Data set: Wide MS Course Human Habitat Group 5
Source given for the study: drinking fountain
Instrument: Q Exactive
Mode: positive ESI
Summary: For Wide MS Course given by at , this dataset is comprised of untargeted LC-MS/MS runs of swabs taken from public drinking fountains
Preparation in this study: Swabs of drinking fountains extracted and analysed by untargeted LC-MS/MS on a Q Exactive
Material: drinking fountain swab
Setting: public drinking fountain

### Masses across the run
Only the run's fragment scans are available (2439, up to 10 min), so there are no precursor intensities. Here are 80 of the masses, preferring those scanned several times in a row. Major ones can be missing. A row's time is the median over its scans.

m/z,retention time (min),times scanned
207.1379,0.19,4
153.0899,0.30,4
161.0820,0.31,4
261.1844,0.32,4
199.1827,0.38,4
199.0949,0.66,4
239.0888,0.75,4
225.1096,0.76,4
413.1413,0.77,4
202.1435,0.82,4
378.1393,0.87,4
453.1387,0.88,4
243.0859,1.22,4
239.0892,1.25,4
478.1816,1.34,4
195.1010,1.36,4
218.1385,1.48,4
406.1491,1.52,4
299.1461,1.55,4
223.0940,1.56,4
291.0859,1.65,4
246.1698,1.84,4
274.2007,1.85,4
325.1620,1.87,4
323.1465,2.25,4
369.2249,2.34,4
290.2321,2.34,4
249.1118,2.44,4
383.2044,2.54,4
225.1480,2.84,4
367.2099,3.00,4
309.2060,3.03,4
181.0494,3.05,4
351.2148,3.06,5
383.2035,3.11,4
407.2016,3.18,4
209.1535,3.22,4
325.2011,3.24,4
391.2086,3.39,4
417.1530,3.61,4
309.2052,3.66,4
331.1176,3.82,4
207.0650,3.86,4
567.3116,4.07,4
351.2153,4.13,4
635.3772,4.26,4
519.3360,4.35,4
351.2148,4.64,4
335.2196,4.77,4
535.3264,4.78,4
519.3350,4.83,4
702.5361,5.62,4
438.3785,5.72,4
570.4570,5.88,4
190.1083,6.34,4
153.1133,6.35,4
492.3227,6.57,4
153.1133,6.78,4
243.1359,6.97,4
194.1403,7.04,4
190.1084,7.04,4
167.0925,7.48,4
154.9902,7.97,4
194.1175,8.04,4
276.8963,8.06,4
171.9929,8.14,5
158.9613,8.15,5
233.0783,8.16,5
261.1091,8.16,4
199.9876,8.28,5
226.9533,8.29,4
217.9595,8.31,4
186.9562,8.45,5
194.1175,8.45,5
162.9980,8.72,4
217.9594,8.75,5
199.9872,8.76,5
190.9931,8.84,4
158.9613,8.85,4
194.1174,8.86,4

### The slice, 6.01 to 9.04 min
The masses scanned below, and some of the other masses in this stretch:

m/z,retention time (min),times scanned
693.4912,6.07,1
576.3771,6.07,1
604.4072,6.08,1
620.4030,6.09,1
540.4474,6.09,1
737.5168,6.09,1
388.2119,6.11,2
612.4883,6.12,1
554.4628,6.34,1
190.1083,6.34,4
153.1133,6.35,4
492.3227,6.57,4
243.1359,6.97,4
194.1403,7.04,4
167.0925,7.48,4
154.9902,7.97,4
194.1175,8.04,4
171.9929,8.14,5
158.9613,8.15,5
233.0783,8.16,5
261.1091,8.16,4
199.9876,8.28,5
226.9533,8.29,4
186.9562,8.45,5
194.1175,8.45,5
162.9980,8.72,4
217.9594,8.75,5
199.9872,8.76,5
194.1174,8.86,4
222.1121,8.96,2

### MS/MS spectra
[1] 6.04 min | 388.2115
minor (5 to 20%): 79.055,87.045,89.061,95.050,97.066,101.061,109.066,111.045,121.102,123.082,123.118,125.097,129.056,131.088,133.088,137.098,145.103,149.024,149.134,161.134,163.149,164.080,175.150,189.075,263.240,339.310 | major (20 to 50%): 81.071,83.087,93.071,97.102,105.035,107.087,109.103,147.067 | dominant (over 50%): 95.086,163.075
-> Ion C22H30NO5+, likely [M+NH4]+ of C22H26O5; structure open.

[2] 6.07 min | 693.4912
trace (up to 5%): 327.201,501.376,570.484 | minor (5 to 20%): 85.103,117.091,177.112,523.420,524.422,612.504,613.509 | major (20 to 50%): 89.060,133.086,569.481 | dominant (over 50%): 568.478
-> Small ions: 117.091 C6H13O2+, 89.060 C4H9O2+. Commonly read as 89.060 (polyethylene glycol unit), though other structures fit. Formula: undetermined. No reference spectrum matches.

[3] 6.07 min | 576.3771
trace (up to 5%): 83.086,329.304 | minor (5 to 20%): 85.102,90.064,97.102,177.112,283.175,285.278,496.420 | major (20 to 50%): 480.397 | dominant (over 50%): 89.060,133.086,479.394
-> [M+NH4]+ of C26H54O10S; a weak lead is CCCCCCCCCCCCCCOCCOCCOCCOCCOCCOCCOS(=O)(=O)O or something close to it. Class: Organic sulfuric acids and derivatives.
Peak formulas, by exact mass:
  479.394 C26H55O7+ (H3NO3S lost)
  329.304 C20H41O3+
  285.278 C18H37O2+
  283.175 C12H27O7+
  177.112 C8H17O4+
  97.102 C7H13+
  89.060 C4H9O2+
  85.102 C6H13+
  83.086 C6H11+

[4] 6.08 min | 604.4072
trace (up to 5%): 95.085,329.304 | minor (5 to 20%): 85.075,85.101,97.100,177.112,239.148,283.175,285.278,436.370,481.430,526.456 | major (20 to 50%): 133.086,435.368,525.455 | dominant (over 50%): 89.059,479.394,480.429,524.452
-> Ion formula probably C28H62NO10S+. The call may need more than this one scan.
Peak formulas, by exact mass:
  479.394 C26H55O7+
  435.368 C24H51O6+
  329.304 C20H41O3+
  285.278 C18H37O2+
  283.175 C12H27O7+
  239.148 C10H23O6+
  177.112 C8H17O4+
  97.100 C7H13+
  95.085 C7H11+
  89.059 C4H9O2+
  85.101 C6H13+
Possible structures for C28H58O10S [M+NH4]+ (probability):
  CCCCCCCCCCCCCCCCOCCOCCOCCOCCOCCOCCOS(=O)(=O)O: 0.36
  none of these: 0.64

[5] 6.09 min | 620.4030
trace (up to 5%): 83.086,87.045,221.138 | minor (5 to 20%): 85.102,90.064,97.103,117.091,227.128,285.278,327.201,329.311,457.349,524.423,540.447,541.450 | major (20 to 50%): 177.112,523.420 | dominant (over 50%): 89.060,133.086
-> [M+NH4]+ of C28H58O11S; probably CCCCCCCCCCCCCCOCCOCCOCCOCCOCCOCCOCCOS(=O)(=O)O or a near isomer.
Peak formulas, by exact mass:
  523.420 C28H59O8+ (H3NO3S lost)
  327.201 C14H31O8+
  285.278 C18H37O2+
  227.128 C12H19O4+
  221.138 C10H21O5+
  177.112 C8H17O4+
  117.091 C6H13O2+
  89.060 C4H9O2+
  87.045 C4H7O2+
  85.102 C6H13+
  83.086 C6H11+

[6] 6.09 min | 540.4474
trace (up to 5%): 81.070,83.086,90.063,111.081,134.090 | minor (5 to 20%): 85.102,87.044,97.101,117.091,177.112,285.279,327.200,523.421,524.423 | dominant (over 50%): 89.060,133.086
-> [M+NH4]+ of C28H58O8; a weak lead is CCCCCCCCCCCCCCOCCOCCOCCOCCOCCOCCOCCO or something close to it.
Peak formulas, by exact mass:
  523.421 C28H59O8+ (NH3 lost)
  327.200 C14H31O8+
  285.279 C18H37O2+
  117.091 C6H13O2+
  111.081 C7H11O+
  97.101 C7H13+
  87.044 C4H7O2+
  85.102 C6H13+
  83.086 C6H11+
  81.070 C6H9+

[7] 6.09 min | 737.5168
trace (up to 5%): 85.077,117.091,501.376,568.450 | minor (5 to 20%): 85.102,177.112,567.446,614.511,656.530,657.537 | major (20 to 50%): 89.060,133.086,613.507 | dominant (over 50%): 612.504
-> Small ions: 89.060 C4H9O2+, 85.102 C6H13+. Commonly read as 89.060 (polyethylene glycol unit), though other structures fit. Formula: undetermined. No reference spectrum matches.

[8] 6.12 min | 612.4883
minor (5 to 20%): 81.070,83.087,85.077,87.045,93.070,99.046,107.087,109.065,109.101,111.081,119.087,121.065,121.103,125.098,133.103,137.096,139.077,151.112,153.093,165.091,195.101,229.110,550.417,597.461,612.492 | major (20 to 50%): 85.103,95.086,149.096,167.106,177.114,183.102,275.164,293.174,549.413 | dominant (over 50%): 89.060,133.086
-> Small ions: 137.096 C9H13O+, 121.065 C8H9O+, 111.081 C7H11O+, 109.101 C8H13+, 109.065 C7H9O+, 95.086 C7H11+, 93.070 C7H9+, 89.060 C4H9O2+, 81.070 C6H9+. Commonly read as 89.060 (polyethylene glycol unit), though other structures fit. Formula: undetermined. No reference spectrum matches.

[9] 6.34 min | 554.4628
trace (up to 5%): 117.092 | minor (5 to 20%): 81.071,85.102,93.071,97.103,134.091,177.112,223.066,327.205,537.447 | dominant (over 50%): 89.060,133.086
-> Ion formula probably C29H64NO8+. The call may need more than this one scan.
Peak formulas, by exact mass:
  117.092 C6H13O2+
  85.102 C6H13+
Possible structures for C29H60O8 [M+NH4]+ (probability):
  CCCCCCCCCCOCC(C)OCC(C)OCC(C)OCC(C)OCC(C)OCCOCCO (in silico): 0.10
  none of these: 0.90

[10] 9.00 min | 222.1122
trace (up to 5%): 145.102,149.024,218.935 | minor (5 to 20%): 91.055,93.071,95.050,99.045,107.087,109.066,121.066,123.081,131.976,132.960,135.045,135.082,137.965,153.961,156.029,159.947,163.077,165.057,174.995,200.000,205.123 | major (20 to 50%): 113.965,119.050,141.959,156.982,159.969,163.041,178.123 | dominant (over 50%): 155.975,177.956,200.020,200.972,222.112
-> Ion formula probably C12H16NO3+. The call may need more than this one scan. Much of the strong signal is not assigned to this ion.

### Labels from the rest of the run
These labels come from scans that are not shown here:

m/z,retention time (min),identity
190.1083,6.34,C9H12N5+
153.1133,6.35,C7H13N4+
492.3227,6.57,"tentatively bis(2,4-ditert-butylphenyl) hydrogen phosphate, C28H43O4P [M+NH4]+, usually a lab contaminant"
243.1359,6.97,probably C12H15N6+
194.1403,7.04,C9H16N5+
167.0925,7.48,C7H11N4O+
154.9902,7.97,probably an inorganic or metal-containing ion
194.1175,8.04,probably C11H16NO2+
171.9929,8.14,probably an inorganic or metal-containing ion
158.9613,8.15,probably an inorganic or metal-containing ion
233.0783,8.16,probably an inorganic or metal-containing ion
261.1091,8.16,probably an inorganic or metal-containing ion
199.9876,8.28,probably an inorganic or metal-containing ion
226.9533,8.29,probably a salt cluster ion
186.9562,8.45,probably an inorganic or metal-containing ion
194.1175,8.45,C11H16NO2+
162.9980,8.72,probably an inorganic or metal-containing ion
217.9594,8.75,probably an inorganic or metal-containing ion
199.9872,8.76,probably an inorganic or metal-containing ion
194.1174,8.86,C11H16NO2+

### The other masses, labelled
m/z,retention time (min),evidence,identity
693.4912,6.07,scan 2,no label
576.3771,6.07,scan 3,"tentatively CCCCCCCCCCCCCCOCCOCCOCCOCCOCCOCCOS(=O)(=O)O or an isomer, C26H54O10S [M+NH4]+, usually a lab contaminant"
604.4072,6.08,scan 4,tentatively C28H62NO10S+
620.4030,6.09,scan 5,"likely CCCCCCCCCCCCCCOCCOCCOCCOCCOCCOCCOCCOS(=O)(=O)O or an isomer, C28H58O11S [M+NH4]+, usually a lab contaminant"
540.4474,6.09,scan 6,"tentatively CCCCCCCCCCCCCCOCCOCCOCCOCCOCCOCCOCCO or an isomer, C28H58O8 [M+NH4]+, usually a lab contaminant"
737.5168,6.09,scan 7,no label
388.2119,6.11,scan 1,probably C22H26O5 [M+NH4]+
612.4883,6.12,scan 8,no label
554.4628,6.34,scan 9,tentatively C29H64NO8+
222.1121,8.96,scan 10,tentatively C12H16NO3+ (the spectrum may be mixed)